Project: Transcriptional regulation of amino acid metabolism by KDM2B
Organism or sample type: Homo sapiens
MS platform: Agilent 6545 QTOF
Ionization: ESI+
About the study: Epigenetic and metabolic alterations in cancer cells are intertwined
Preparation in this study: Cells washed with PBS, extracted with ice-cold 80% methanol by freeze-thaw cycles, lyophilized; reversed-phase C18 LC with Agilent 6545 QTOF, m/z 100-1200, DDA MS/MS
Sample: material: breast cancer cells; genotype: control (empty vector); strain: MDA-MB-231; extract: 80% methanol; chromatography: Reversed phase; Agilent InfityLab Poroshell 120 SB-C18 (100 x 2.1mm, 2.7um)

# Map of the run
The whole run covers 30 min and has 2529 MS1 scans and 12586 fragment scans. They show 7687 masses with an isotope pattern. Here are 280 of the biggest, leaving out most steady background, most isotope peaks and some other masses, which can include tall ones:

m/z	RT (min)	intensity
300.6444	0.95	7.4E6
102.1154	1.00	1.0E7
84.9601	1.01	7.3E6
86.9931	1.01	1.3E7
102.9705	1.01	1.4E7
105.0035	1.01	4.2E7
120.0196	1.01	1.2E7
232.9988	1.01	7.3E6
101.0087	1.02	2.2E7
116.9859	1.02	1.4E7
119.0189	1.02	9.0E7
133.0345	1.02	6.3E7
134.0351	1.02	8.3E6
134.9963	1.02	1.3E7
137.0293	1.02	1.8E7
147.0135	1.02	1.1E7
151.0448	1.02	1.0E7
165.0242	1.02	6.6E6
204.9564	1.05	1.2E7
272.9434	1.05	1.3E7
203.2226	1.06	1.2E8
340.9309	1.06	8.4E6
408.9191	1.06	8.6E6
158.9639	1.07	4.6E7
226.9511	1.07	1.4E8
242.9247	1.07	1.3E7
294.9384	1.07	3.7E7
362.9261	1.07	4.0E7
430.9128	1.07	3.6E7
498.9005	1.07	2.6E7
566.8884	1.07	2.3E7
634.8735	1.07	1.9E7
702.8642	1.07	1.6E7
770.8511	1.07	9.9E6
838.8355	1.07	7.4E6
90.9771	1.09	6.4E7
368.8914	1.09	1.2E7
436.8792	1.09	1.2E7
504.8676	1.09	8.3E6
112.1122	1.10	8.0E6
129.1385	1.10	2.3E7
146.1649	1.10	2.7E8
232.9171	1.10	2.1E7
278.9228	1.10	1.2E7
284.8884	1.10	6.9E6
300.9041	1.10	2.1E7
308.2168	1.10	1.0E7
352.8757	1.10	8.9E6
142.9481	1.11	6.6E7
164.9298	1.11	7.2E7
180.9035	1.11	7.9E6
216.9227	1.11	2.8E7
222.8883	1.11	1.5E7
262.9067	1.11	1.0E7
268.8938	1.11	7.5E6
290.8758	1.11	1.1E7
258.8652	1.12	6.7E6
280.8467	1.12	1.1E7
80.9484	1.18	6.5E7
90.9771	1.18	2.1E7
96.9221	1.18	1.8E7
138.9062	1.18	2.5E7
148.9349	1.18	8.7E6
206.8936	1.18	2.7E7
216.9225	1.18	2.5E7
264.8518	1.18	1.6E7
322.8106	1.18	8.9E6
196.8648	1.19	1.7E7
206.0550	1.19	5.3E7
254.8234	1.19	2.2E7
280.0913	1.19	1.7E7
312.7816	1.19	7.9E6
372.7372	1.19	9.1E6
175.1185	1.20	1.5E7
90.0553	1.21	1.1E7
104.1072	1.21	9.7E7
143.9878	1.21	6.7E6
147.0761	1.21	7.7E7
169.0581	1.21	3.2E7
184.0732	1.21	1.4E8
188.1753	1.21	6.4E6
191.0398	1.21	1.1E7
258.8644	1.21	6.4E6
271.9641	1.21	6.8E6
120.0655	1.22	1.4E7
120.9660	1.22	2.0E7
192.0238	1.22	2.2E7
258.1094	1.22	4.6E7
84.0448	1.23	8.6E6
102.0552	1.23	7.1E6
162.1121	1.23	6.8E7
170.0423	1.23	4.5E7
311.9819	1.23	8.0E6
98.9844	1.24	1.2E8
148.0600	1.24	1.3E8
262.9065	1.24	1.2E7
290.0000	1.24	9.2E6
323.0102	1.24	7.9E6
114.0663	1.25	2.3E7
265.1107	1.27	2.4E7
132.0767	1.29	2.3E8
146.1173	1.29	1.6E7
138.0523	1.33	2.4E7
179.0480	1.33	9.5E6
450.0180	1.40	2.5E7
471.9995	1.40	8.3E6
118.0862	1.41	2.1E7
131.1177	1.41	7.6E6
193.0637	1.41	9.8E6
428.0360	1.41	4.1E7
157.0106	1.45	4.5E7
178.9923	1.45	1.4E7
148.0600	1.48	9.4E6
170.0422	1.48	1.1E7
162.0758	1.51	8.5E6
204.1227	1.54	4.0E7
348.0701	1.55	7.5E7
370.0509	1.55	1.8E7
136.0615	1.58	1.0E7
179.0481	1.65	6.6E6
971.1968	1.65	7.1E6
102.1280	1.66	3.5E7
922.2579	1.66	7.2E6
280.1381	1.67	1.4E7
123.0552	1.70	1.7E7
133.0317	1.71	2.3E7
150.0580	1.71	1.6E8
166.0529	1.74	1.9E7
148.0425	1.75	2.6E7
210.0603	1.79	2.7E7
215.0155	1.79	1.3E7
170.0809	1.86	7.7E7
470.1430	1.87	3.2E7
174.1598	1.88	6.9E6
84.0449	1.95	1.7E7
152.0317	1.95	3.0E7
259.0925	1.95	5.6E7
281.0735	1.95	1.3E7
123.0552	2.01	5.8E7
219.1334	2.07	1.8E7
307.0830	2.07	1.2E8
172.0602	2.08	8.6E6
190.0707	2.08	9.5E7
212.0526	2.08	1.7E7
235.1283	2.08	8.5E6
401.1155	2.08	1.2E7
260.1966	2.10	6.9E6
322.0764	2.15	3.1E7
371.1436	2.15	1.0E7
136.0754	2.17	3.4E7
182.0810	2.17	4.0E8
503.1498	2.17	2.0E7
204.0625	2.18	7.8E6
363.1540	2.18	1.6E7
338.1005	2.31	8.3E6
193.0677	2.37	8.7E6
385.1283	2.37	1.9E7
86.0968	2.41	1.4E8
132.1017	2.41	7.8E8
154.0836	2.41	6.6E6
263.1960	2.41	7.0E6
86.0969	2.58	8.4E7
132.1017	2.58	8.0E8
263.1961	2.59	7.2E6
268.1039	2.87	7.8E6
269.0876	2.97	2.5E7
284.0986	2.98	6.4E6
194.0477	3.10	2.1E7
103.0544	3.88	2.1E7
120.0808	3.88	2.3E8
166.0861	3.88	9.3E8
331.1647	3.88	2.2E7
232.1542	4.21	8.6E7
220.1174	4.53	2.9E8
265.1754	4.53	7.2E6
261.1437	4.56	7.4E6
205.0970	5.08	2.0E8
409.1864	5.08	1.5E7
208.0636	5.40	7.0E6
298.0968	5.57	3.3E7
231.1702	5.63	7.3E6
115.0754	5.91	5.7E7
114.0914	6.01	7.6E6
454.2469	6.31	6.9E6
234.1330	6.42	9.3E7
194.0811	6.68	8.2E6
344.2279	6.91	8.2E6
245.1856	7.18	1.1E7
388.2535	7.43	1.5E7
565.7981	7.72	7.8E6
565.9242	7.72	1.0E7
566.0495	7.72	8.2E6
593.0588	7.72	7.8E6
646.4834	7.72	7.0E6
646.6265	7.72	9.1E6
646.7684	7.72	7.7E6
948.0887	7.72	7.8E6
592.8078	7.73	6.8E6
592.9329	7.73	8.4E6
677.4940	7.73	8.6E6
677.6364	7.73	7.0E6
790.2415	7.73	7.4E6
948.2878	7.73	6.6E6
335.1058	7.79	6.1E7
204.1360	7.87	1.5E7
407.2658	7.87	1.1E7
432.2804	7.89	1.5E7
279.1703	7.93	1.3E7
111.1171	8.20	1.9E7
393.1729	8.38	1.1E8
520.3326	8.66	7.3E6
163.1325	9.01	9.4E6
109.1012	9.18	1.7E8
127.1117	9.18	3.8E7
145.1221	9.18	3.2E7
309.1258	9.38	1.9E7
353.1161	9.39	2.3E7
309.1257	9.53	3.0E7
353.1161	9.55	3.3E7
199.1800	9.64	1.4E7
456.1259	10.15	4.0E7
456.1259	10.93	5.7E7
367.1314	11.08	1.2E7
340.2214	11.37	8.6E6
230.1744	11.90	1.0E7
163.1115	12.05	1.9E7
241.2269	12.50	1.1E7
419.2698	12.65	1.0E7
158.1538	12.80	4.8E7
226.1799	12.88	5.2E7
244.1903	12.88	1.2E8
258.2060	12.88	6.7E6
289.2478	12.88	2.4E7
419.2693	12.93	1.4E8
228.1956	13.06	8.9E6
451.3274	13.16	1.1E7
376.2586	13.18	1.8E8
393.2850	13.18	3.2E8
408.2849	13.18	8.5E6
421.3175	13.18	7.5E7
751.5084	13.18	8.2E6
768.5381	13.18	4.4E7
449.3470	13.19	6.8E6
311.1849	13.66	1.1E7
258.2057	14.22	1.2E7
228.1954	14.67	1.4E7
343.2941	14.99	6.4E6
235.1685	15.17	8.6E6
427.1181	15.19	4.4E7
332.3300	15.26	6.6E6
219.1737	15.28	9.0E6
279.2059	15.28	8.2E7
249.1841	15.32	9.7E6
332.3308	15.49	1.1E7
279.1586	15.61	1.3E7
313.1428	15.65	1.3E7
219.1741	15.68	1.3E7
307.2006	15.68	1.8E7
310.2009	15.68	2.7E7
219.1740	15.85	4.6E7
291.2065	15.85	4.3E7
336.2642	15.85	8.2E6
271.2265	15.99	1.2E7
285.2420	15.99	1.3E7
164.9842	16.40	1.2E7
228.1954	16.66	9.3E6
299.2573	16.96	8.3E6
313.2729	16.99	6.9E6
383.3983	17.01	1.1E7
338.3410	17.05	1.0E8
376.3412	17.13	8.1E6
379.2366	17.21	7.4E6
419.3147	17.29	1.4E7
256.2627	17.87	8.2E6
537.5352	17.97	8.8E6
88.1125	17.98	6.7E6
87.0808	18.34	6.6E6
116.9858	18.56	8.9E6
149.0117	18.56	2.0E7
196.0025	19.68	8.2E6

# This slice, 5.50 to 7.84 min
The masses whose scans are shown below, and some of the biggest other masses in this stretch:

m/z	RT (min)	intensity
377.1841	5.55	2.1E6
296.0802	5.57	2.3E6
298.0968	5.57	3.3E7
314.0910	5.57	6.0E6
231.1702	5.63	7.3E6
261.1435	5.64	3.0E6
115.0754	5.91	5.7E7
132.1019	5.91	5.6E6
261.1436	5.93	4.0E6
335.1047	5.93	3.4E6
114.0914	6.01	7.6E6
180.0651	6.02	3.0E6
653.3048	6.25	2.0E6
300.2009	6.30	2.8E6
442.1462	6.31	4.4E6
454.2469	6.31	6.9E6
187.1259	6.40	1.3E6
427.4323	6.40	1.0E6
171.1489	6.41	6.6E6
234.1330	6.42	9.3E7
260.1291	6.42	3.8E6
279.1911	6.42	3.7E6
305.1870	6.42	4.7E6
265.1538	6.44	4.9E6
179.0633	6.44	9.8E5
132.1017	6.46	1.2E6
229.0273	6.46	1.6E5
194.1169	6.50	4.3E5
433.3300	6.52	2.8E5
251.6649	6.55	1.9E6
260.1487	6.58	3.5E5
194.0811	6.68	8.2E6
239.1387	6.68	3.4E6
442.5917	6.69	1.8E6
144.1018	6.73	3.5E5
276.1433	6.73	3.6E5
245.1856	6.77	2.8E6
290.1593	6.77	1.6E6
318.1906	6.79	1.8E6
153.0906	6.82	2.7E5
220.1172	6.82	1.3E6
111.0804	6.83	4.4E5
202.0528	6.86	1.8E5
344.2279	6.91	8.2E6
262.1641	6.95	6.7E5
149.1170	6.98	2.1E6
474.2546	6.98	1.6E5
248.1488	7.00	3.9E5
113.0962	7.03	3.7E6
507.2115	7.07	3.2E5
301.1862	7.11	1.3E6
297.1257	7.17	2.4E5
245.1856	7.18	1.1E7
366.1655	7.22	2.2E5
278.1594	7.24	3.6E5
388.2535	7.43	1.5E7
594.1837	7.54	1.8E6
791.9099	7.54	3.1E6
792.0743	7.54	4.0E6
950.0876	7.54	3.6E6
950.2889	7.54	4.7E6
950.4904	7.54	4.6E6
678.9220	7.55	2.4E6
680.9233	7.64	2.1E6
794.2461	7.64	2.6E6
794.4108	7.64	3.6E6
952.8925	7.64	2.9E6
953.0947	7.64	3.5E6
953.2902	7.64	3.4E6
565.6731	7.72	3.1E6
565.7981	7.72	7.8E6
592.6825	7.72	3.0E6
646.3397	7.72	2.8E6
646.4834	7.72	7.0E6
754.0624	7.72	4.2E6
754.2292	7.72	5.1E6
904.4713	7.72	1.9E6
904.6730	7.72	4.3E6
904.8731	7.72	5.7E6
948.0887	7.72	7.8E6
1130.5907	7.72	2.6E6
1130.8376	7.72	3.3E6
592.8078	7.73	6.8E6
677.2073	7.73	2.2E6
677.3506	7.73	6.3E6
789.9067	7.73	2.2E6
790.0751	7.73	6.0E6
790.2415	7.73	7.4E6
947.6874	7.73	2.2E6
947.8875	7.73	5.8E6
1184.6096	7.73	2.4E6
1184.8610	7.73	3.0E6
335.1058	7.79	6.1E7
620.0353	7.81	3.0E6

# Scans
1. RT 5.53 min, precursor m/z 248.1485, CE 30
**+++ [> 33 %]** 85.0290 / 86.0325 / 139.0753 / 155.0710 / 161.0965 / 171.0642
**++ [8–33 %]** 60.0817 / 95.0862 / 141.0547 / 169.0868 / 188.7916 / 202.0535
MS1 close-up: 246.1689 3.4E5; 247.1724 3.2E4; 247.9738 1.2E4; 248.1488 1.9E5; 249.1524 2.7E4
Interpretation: Fragments are those of a acylcarnitine. Mass fits CAR 4:0;O, C11H21NO5, as [M+H]+. The places of the oxygens and of any double bond are not determined.
Fragment ions: m/z 60.0817 C3H10N+; m/z 85.0290 C4H5O2+; m/z 95.0862 C7H11+; m/z 139.0753 C8H11O2+; m/z 155.0710 C8H11O3+; m/z 169.0868 C9H13O3+

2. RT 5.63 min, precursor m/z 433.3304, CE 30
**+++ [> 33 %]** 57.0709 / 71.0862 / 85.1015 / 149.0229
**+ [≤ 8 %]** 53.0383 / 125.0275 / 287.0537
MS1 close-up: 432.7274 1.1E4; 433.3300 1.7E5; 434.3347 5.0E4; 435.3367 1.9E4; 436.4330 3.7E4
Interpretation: Likely formula C27H44O4 ([M+H]+, ion C27H45O4+). (p = 0.92). Likely class: Benzene and substituted derivatives.
Possible structures for C27H44O4 [M+H]+ (probability): CC(C)CCCCCCCOC(=O)c1ccccc1C(=O)OCCCCCCC(C)C 14%; 2-O-decyl 1-O-nonyl benzene-1,2-dicarboxylate, CCCCCCCCCCOC(=O)c1ccccc1C(=O)OCCCCCCCCC 9%; not listed 77%
Fragment ions: m/z 53.0383 C4H5+; m/z 57.0709 C4H9+; m/z 71.0862 C5H11+; m/z 85.1015 C6H13+; m/z 149.0229 C8H5O3+

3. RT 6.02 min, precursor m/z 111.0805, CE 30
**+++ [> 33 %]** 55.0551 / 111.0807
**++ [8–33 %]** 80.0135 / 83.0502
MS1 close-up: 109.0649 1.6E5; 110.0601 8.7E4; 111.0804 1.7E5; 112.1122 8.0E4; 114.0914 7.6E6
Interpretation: Likely formula C7H10O ([M+H]+, ion C7H11O+). (p = 0.71).
Possible structures for C7H12O2 [M+H-H2O]+ (probability): Ethyl 2-methylbut-2-enoate, CC=C(C)C(=O)OCC 19%; not listed 81%
Fragment ions: m/z 55.0551 C4H7+ (loss of C3H4O); m/z 83.0502 C5H7O+ (loss of C2H4); m/z 111.0807 C7H11O+ (precursor)

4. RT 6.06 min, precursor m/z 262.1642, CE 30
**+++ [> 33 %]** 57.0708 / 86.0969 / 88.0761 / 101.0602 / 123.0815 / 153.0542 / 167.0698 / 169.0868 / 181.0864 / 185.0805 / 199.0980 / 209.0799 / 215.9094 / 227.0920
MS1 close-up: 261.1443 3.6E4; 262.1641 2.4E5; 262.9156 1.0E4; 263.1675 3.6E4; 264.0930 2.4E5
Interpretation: Best ion formula, uncertain: C12H24NO5+. A better scan would help confirm this.

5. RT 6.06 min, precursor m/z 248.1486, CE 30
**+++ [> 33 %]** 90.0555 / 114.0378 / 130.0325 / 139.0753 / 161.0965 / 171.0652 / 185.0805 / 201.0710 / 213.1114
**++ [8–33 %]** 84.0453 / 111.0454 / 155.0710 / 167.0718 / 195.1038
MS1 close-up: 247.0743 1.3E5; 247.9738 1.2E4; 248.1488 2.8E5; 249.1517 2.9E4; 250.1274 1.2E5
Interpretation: Best ion formula, uncertain: C11H22NO5+. A better scan would help confirm this.

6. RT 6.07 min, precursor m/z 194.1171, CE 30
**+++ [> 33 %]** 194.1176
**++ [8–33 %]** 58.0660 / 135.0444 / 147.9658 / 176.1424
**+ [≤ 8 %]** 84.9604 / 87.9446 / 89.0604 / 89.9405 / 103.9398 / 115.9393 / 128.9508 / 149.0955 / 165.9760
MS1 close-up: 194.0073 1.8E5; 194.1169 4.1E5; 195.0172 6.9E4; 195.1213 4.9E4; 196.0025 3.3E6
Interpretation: Best ion formula, uncertain: C11H16NO2+. A better scan would help confirm this.

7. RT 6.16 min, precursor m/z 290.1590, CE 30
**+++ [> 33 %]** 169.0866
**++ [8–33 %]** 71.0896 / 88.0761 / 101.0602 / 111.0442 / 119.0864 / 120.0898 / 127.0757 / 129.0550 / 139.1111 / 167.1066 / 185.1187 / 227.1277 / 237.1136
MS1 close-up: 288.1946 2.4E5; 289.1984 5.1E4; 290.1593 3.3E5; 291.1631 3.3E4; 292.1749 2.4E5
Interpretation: Likely formula C13H20O6 ([M+NH4]+, ion C13H24NO6+). (p = 0.89).
Possible structures for C13H20O6 [M+NH4]+ (probability): 6,8-dioxotridecanedioic acid, O=C(O)CCCCC(=O)CC(=O)CCCCC(=O)O 5%; CCC1CC(=O)OC(C)CC(=O)OC(C)CC(=O)O1 3%; CC(C)(CC(=O)CC(=O)CC(C)(C)C(=O)O)C(=O)O (in silico) 3%; not listed 89%
Fragment ions: m/z 101.0602 C5H9O2+; m/z 111.0442 C6H7O2+; m/z 119.0864 C9H11+; m/z 127.0757 C7H11O2+; m/z 129.0550 C6H9O3+; m/z 167.1066 C10H15O2+; m/z 169.0866 C9H13O3+; m/z 185.1187 C10H17O3+; m/z 227.1277 C12H19O4+ (loss of CH5NO2); m/z 237.1136 C13H17O4+ (loss of 2 H2O + NH3)

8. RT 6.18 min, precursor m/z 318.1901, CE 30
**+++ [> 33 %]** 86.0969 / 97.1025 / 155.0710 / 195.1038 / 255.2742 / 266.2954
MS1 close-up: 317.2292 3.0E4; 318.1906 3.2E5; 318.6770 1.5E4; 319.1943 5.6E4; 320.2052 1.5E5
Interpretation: Best ion formula, uncertain: C15H28NO6+. A better scan would help confirm this.

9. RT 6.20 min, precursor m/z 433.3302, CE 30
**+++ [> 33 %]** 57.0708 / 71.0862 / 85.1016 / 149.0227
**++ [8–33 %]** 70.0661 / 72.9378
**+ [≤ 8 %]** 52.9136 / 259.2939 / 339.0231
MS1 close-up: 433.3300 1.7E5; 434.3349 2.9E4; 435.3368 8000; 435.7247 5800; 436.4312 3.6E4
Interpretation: Likely formula C27H44O4 ([M+H]+, ion C27H45O4+). (p = 0.92). Likely class: Benzene and substituted derivatives.
Possible structures for C27H44O4 [M+H]+ (probability): CC(C)CCCCCCCOC(=O)c1ccccc1C(=O)OCCCCCCC(C)C 14%; 2-O-decyl 1-O-nonyl benzene-1,2-dicarboxylate, CCCCCCCCCCOC(=O)c1ccccc1C(=O)OCCCCCCCCC 9%; not listed 77%
Fragment ions: m/z 57.0708 C4H9+; m/z 71.0862 C5H11+; m/z 85.1016 C6H13+

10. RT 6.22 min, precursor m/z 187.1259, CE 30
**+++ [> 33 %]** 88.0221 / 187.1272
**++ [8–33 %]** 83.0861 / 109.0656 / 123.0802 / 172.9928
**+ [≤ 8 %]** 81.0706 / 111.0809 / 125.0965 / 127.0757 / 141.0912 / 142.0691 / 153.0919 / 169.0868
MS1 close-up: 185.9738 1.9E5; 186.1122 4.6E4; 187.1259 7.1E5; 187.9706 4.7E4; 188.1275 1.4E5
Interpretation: Likely formula C9H18N2S ([M+H]+, ion C9H19N2S+). (p = 0.73).
Possible structures for C9H18N2S [M+H]+ (probability): 3-cyclohexyl-1,1-dimethylthiourea, CN(C)C(=S)NC1CCCCC1 45%; not listed 55%
Fragment ions: m/z 81.0706 C6H9+; m/z 83.0861 C6H11+; m/z 88.0221 C3H6NS+ (loss of C6H13N); m/z 142.0691 C7H12NS+ (loss of C2H7N); m/z 187.1272 C9H19N2S+ (precursor)

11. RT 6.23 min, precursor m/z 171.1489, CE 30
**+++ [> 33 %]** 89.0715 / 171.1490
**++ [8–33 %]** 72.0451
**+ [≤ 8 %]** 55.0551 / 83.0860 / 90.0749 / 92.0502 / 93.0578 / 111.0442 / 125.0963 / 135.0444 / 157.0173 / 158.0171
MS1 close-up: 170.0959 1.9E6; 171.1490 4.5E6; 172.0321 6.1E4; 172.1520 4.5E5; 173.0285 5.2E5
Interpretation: [M+H]+ of C9H18N2O; best candidate, uncertain: 3-Cyclohexyl-1,1-dimethylurea, CN(C)C(=O)NC1CCCCC1. (p = 0.65).
Possible structures for C9H18N2O [M+H]+ (probability): 3-Cyclohexyl-1,1-dimethylurea, CN(C)C(=O)NC1CCCCC1 65%; not listed 35%
Fragment ions: m/z 72.0451 C3H6NO+ (loss of C6H13N); m/z 83.0860 C6H11+ (loss of C3H8N2O); m/z 89.0715 C3H9N2O+ (loss of C6H10); m/z 92.0502 C6H6N+; m/z 125.0963 C8H13O+ (loss of CH6N2); m/z 171.1490 C9H19N2O+ (precursor)

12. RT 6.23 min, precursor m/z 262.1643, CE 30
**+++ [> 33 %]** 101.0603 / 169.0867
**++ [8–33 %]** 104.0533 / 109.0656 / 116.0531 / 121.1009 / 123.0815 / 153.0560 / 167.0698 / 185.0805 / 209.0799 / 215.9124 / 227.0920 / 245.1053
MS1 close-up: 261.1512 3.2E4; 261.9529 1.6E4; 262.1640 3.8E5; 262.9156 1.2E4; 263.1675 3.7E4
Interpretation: Likely formula C12H20O5 ([M+NH4]+, ion C12H24NO5+). (p = 0.81).
Fragment ions: m/z 101.0603 C5H9O2+; m/z 109.0656 C7H9O+; m/z 121.1009 C9H13+; m/z 123.0815 C8H11O+; m/z 169.0867 C9H13O3+; m/z 185.0805 C9H13O4+

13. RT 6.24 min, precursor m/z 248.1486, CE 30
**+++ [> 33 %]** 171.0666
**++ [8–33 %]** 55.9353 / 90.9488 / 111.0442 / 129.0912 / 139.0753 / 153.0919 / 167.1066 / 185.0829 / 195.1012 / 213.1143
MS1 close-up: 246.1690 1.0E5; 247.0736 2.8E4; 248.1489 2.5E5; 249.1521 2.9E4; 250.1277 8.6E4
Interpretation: Best ion formula, uncertain: C11H22NO5+. This ion alone may not settle the call. (p = 0.86).
Fragment ions: m/z 111.0442 C6H7O2+; m/z 129.0912 C7H13O2+; m/z 139.0753 C8H11O2+; m/z 153.0919 C9H13O2+; m/z 167.1066 C10H15O2+; m/z 171.0666 C8H11O4+; m/z 195.1012 C11H15O3+ (loss of 2 H2O + NH3)

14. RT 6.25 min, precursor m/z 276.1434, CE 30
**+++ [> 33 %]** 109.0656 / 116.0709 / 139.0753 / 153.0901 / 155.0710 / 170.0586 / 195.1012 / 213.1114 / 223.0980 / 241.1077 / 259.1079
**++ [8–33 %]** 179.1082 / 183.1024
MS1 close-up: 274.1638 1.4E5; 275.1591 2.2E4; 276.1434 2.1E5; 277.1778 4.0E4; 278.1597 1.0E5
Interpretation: Best ion formula, uncertain: C12H22NO6+. (p = 0.80).
Fragment ions: m/z 109.0656 C7H9O+; m/z 116.0709 C5H10NO2+; m/z 139.0753 C8H11O2+; m/z 155.0710 C8H11O3+; m/z 170.0586 C8H10O4+•; m/z 183.1024 C10H15O3+ (loss of C2H7NO3); m/z 195.1012 C11H15O3+; m/z 223.0980 C12H15O4+ (loss of 2 H2O + NH3); m/z 241.1077 C12H17O5+ (loss of H2O + NH3)

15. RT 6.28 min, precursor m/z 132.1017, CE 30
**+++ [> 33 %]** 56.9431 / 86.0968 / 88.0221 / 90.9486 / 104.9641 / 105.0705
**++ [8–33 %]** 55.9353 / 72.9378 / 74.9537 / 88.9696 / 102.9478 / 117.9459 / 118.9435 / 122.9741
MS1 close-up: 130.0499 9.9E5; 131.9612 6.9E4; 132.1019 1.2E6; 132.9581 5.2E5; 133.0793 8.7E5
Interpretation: Ion formula C6H14NO2+; adduct and structure open. Much of the strong signal is not assigned to this ion.

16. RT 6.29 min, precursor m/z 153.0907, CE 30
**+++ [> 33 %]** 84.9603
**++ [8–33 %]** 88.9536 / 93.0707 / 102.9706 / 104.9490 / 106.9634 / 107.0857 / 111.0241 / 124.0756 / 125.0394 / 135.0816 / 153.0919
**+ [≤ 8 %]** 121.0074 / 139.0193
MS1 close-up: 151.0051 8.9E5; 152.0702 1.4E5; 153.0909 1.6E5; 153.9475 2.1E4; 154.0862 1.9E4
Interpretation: Likely formula C9H12O2 ([M+H]+, ion C9H13O2+). Much of the strong signal is not assigned to this ion.

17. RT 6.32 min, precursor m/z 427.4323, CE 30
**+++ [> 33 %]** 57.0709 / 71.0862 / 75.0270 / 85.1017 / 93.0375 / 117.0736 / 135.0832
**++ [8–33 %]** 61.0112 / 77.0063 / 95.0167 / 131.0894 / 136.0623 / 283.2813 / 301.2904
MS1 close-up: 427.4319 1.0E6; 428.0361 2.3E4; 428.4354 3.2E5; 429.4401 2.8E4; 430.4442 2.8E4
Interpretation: Low-mass fragments fit 136.0623 C5H6N5+, 85.1017 C6H13+, 71.0862 C5H11+.

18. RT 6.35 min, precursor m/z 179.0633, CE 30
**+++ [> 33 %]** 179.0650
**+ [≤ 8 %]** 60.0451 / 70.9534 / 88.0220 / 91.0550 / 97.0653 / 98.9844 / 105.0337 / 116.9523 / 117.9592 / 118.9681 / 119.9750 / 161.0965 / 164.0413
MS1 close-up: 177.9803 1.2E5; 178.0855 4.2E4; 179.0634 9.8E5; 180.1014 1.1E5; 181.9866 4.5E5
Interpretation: Reads as inorganic or metal-containing ion. A better scan would help confirm this. (p = 0.78)

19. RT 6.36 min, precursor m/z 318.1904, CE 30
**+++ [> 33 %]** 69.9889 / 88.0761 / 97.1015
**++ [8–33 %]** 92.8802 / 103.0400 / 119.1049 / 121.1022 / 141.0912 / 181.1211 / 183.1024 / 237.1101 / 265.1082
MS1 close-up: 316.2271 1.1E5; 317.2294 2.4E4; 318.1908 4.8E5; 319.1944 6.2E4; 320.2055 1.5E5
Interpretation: Best ion formula, uncertain: C15H28NO6+. A better scan would help confirm this. (p = 0.74).
Fragment ions: m/z 88.0761 C4H10NO+; m/z 97.1015 C7H13+; m/z 103.0400 C4H7O3+; m/z 121.1022 C9H13+; m/z 141.0912 C8H13O2+; m/z 183.1024 C10H15O3+

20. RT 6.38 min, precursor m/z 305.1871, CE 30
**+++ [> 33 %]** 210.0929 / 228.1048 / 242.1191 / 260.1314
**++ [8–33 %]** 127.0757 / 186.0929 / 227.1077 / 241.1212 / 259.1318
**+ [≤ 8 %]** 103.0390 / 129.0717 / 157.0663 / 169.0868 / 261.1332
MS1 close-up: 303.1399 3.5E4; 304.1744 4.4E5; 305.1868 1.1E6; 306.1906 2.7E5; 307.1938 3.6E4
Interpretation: Losses from the precursor: C2H7N to 260.1314. Low-mass fragments fit 169.0868 C9H13O3+, 127.0757 C7H11O2+, 103.0390 C4H7O3+.

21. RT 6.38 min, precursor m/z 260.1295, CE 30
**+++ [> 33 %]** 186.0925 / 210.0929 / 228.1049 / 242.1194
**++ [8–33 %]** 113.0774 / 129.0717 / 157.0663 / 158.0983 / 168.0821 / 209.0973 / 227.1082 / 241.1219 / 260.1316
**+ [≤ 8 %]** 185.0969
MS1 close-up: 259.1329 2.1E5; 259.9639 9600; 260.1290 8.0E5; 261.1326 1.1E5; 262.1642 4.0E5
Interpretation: Probably not a sample metabolite as such: calcium adduct ion, CaC11H24O4+. (p = 0.52)

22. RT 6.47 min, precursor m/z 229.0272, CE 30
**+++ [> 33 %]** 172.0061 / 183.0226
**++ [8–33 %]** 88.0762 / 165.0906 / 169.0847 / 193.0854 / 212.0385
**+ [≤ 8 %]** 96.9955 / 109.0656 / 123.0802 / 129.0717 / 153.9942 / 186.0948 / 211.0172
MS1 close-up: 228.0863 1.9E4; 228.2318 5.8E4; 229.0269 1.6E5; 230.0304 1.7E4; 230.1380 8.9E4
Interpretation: Best ion formula, uncertain: C8H9N2O4S+. This spectrum alone may not be enough to confirm it. (p = 0.74).
Possible structures for C8H8N2O4S [M+H]+ (probability): CC(=O)c1nc(C(=O)NCC(=O)O)cs1 (in silico) 12%; not listed 88%
Fragment ions: m/z 96.9955 CH5O3S+; m/z 109.0656 C7H9O+; m/z 172.0061 C6H6NO3S+ (loss of C2H3NO); m/z 183.0226 C7H7N2O2S+ (loss of CH2O2); m/z 211.0172 C8H7N2O3S+ (loss of H2O)

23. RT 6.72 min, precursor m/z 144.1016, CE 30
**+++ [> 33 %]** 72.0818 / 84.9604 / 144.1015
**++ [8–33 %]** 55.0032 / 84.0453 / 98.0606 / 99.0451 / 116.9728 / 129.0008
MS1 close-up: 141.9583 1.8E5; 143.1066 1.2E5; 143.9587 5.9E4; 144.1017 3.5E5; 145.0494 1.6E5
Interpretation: Ion formula C7H14NO2+; adduct and structure open. (p = 0.99).
Fragment ions: m/z 72.0818 C4H10N+ (loss of C3H4O2); m/z 84.0453 C4H6NO+ (loss of C3H8O); m/z 98.0606 C5H8NO+ (loss of C2H6O); m/z 99.0451 C5H7O2+ (loss of C2H7N); m/z 144.1015 C7H14NO2+ (precursor)

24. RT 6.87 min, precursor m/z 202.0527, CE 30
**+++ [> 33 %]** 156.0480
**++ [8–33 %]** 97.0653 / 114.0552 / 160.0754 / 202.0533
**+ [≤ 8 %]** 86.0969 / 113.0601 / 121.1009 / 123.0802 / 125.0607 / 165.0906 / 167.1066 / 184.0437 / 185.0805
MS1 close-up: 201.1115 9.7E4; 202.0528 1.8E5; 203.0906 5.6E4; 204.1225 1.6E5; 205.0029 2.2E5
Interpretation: Likely formula C8H11NO3S ([M+H]+, ion C8H12NO3S+). (p = 0.88).
Fragment ions: m/z 86.0969 C5H12N+; m/z 97.0653 C6H9O+; m/z 113.0601 C6H9O2+ (loss of C2H3NOS); m/z 114.0552 C5H8NO2+ (loss of C3H4OS); m/z 123.0802 C8H11O+ (loss of HNO2S); m/z 125.0607 C7H9O2+ (loss of CH3NOS); m/z 156.0480 C7H10NOS+ (loss of CH2O2); m/z 202.0533 C8H12NO3S+ (precursor)

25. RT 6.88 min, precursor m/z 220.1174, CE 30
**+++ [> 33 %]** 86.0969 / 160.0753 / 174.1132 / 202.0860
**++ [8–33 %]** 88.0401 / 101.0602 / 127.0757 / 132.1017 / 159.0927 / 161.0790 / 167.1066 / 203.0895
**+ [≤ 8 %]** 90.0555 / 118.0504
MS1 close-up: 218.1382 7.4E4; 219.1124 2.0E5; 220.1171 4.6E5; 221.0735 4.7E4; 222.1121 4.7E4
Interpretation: Likely formula C9H17NO5 ([M+H]+, ion C9H18NO5+). (p = 0.96). Likely class: Carboxylic acids and derivatives.
Fragment ions: m/z 86.0969 C5H12N+; m/z 88.0401 C3H6NO2+; m/z 90.0555 C3H8NO2+; m/z 101.0602 C5H9O2+; m/z 118.0504 C4H8NO3+; m/z 127.0757 C7H11O2+ (loss of C2H7NO3); m/z 132.1017 C6H14NO2+ (loss of C3H4O3); m/z 174.1132 C8H16NO3+ (loss of CH2O2)

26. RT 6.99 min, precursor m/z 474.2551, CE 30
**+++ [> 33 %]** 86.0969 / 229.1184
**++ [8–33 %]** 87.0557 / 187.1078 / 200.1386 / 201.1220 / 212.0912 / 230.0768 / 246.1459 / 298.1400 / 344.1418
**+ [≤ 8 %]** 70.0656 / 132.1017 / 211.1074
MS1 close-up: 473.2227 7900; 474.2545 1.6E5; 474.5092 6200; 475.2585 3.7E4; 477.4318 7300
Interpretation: Ion formula C20H36N5O8+; adduct and structure open. (p = 0.98).
Fragment ions: m/z 70.0656 C4H8N+; m/z 86.0969 C5H12N+; m/z 87.0557 C3H7N2O+; m/z 132.1017 C6H14NO2+; m/z 187.1078 C8H15N2O3+; m/z 212.0912 C8H12N4O3+•; m/z 229.1184 C10H17N2O4+; m/z 246.1459 C10H20N3O4+; m/z 298.1400 C13H20N3O5+

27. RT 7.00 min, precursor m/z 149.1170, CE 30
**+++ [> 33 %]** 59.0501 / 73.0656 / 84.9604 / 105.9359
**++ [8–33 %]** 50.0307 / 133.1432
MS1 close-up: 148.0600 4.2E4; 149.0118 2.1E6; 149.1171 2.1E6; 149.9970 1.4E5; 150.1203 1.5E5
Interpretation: Likely formula C7H16O3 ([M+H]+, ion C7H17O3+). (p = 0.90). Likely class: Organooxygen compounds.
Fragment ions: m/z 59.0501 C3H7O+ (loss of C4H10O2); m/z 73.0656 C4H9O+ (loss of C3H8O2)

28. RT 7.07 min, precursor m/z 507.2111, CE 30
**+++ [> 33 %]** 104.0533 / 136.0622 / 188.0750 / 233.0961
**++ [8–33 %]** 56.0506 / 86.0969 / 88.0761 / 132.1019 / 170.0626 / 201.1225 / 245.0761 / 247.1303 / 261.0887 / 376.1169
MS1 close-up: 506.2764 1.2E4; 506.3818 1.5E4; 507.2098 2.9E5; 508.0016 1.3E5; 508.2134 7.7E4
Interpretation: Likely formula C20H34N4O9S ([M+H]+, ion C20H35N4O9S+). (p = 0.94). Likely class: Polypeptides.
Possible structures for C20H34N4O9S [M+H]+ (probability): CSCCC(N)C(=O)NC(CCC(=O)O)C(=O)NC(CC(=O)O)C(=O)NC(CC(C)C)C(=O)O (in silico) 7%; CCC(C)C(NC(=O)C(CC(=O)O)NC(=O)C(CCC(=O)O)NC(=O)C(N)CCSC)C(=O)O (in silico) 5%; not listed 88%
Fragment ions: m/z 56.0506 C3H6N+; m/z 86.0969 C5H12N+; m/z 88.0761 C4H10NO+; m/z 104.0533 C4H10NS+; m/z 132.1019 C6H14NO2+; m/z 170.0626 C6H10N4S+•; m/z 188.0750 C8H14NO2S+; m/z 247.1303 C10H19N2O5+; m/z 261.0887 C13H13N2O4+

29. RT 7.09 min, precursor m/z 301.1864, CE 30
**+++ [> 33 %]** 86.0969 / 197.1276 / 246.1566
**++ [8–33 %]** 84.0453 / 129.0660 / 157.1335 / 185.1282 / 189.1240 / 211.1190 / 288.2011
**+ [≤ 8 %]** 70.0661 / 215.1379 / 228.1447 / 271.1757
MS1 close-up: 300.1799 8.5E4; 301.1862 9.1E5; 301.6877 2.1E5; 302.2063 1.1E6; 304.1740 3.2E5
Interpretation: Low-mass fragments fit 129.0660 C5H9N2O2+, 86.0969 C5H12N+.

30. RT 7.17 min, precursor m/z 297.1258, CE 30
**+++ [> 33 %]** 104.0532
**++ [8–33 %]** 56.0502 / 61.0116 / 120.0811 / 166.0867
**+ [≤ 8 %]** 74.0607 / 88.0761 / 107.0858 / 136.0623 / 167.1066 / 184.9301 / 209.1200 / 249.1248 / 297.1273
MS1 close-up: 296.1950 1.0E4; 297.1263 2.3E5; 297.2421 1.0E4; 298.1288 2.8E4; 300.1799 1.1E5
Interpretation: [M+H]+ of C14H20N2O3S. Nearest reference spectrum H-Met-Phe-OH, CSCCC(N)C(=O)NC(Cc1ccccc1)C(=O)O; the fit is partial, so an isomer is as likely. Compound class: Organic acids and derivatives > Carboxylic acids and derivatives.
Fragment ions: m/z 56.0502 C3H6N+; m/z 61.0116 C2H5S+; m/z 74.0607 C3H8NO+; m/z 104.0532 C4H10NS+; m/z 120.0811 C8H10N+; m/z 166.0867 C9H12NO2+; m/z 249.1248 C13H17N2O3+ (loss of CH4S); m/z 297.1273 C14H21N2O3S+ (precursor)

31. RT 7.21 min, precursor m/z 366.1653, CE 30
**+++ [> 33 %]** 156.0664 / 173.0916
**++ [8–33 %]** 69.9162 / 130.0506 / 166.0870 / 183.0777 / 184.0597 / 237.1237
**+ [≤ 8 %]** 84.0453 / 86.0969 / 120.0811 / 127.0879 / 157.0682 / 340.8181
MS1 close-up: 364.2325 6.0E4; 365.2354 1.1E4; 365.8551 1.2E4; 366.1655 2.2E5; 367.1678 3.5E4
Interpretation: Likely formula C17H23N3O6 ([M+H]+, ion C17H24N3O6+). (p = 0.99). Likely class: Carboxylic acids and derivatives.
Possible structures for C17H23N3O6 [M+H]+ (probability): CC(NC(CCC(N)=O)C(=O)O)C(=O)NC(Cc1ccccc1)C(=O)O (in silico) 13%; not listed 87%
Fragment ions: m/z 84.0453 C4H6NO+; m/z 130.0506 C5H8NO3+; m/z 156.0664 C7H10NO3+; m/z 166.0870 C9H12NO2+; m/z 173.0916 C7H13N2O3+; m/z 183.0777 C8H11N2O3+; m/z 237.1237 C12H17N2O3+

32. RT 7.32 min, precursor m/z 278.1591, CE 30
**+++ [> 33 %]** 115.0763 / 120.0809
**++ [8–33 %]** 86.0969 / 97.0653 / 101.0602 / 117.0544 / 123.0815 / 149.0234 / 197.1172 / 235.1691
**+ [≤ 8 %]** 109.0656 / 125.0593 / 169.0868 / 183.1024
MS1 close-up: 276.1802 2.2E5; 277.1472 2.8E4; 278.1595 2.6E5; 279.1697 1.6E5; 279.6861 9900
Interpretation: Ion formula C12H24NO6+; adduct and structure open. (p = 0.94).
Fragment ions: m/z 97.0653 C6H9O+; m/z 101.0602 C5H9O2+; m/z 109.0656 C7H9O+; m/z 115.0763 C6H11O2+; m/z 117.0544 C5H9O3+; m/z 123.0815 C8H11O+; m/z 125.0593 C7H9O2+; m/z 149.0234 C8H5O3+; m/z 169.0868 C9H13O3+; m/z 183.1024 C10H15O3+; m/z 197.1172 C11H17O3+

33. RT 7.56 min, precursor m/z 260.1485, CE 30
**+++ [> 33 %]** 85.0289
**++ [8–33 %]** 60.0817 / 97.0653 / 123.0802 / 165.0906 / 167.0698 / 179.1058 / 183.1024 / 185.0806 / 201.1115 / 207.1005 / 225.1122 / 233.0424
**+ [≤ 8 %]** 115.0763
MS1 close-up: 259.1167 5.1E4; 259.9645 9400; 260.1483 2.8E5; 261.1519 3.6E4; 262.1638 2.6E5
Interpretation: Level 3: CAR 5:1;O | C12H21NO5 | [M+H]+.
Fragment ions: m/z 60.0817 C3H10N+; m/z 85.0289 C4H5O2+; m/z 97.0653 C6H9O+; m/z 115.0763 C6H11O2+; m/z 123.0802 C8H11O+; m/z 165.0906 C10H13O2+; m/z 183.1024 C10H15O3+ (loss of C2H7NO2); m/z 185.0806 C9H13O4+ (loss of C3H9NO); m/z 225.1122 C12H17O4+ (loss of H2O + NH3)

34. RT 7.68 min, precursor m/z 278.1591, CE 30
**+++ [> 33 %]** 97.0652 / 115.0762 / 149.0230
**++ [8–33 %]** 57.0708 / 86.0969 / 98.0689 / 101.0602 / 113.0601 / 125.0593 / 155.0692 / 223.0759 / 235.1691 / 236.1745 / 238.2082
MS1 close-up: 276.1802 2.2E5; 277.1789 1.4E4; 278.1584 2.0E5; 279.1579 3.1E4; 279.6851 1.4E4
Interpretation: Best ion formula, uncertain: C12H24NO6+. (p = 0.80).
Fragment ions: m/z 57.0708 C4H9+; m/z 97.0652 C6H9O+; m/z 101.0602 C5H9O2+; m/z 113.0601 C6H9O2+; m/z 115.0762 C6H11O2+; m/z 125.0593 C7H9O2+; m/z 149.0230 C8H5O3+

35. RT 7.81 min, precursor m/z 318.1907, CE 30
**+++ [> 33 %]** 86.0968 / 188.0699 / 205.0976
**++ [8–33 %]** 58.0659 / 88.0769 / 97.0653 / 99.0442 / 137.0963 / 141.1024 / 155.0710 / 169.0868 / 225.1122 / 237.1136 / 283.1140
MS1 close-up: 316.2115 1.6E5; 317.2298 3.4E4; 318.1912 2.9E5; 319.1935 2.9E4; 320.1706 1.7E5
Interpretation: Best ion formula, uncertain: C15H28NO6+. A better scan would help confirm this. (p = 0.83).
Fragment ions: m/z 97.0653 C6H9O+; m/z 99.0442 C5H7O2+; m/z 137.0963 C9H13O+; m/z 155.0710 C8H11O3+; m/z 169.0868 C9H13O3+; m/z 225.1122 C12H17O4+; m/z 237.1136 C13H17O4+

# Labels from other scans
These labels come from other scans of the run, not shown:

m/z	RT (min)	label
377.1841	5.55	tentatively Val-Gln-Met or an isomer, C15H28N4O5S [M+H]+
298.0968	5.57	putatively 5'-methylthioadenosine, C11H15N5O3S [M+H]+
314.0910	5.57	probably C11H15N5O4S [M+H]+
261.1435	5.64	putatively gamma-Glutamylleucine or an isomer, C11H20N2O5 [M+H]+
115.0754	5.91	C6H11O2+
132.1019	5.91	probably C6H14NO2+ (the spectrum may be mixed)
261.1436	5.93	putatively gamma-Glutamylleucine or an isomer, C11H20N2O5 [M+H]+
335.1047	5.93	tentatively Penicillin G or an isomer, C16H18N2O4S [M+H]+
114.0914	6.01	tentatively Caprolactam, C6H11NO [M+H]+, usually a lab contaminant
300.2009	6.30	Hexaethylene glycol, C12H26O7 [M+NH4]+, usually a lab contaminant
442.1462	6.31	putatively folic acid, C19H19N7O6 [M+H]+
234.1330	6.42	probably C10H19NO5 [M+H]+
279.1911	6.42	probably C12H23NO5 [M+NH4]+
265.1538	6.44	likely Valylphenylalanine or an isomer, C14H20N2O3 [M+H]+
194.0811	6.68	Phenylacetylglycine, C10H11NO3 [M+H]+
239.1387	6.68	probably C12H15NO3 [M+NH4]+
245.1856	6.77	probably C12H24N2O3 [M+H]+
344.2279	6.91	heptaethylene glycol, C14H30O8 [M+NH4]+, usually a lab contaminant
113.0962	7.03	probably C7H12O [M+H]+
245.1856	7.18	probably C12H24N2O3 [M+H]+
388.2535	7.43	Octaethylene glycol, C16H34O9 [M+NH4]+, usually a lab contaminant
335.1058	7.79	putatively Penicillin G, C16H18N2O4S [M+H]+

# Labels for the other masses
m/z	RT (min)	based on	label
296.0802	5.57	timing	probably [M+H-H2O]+ of the molecule that gives 314.0910 (C11H15N5O4S)
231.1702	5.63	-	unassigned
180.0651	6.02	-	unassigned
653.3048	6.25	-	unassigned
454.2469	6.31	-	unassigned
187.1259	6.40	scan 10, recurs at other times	probably C9H18N2S [M+H]+ (perhaps background, or a peak's tail)
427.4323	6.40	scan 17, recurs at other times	unassigned (perhaps background, or a peak's tail)
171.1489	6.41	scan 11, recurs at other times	tentatively 3-Cyclohexyl-1,1-dimethylurea, C9H18N2O [M+H]+ (perhaps background, or a peak's tail)
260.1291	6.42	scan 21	probably a calcium adduct ion
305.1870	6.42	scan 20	unassigned
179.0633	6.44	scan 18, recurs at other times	probably an inorganic or metal-containing ion (perhaps background, or a peak's tail)
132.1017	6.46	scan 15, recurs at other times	probably C6H14NO2+ (the spectrum may be mixed) (perhaps background, or a peak's tail)
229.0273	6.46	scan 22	tentatively C8H9N2O4S+
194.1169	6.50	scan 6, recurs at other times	tentatively C11H16NO2+ (perhaps background, or a peak's tail)
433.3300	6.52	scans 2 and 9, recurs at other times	probably C27H44O4 [M+H]+ (perhaps background, or a peak's tail)
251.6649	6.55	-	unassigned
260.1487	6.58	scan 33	CAR 5:1;O, C12H21NO5 [M+H]+
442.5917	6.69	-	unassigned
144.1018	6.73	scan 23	C7H14NO2+
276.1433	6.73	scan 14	tentatively C12H22NO6+
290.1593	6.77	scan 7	probably C13H20O6 [M+NH4]+
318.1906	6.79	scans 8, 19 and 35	tentatively C15H28NO6+
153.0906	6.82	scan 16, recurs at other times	probably C9H12O2 [M+H]+ (the spectrum may be mixed) (perhaps background, or a peak's tail)
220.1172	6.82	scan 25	probably C9H17NO5 [M+H]+
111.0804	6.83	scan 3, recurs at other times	probably C7H10O [M+H]+ (perhaps background, or a peak's tail)
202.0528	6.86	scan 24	probably C8H11NO3S [M+H]+
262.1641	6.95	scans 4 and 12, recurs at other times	probably C12H20O5 [M+NH4]+ (perhaps background, or a peak's tail)
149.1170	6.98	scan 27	probably C7H16O3 [M+H]+
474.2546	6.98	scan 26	C20H36N5O8+
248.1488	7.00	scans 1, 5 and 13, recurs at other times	CAR 4:0;O, C11H21NO5 [M+H]+ (perhaps background, or a peak's tail)
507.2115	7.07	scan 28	probably C20H34N4O9S [M+H]+
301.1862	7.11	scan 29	unassigned
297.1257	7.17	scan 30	tentatively H-Met-Phe-OH or an isomer, C14H20N2O3S [M+H]+
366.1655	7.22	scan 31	probably C17H23N3O6 [M+H]+
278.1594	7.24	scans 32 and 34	C12H24NO6+
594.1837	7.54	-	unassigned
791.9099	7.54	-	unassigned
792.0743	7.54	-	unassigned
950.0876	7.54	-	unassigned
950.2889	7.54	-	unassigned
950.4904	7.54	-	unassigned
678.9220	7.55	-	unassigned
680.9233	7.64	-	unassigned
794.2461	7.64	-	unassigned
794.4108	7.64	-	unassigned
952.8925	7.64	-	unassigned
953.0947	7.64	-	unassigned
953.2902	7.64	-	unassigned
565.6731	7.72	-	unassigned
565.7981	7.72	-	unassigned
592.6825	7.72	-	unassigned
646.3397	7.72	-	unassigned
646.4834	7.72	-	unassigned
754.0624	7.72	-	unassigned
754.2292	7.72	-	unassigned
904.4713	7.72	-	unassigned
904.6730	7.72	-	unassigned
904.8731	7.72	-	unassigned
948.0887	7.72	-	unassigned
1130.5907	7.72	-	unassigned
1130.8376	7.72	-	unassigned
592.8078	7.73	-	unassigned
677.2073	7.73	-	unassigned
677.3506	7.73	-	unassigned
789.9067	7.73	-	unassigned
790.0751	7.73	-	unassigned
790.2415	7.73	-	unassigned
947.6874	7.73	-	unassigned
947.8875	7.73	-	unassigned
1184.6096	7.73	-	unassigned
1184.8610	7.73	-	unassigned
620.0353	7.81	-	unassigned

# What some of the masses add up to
- At 5.57 min, 2 masses probably come from one molecule, C11H15N5O4S: 314.0910 [M+H]+ and 296.0802 [M+H-H2O]+.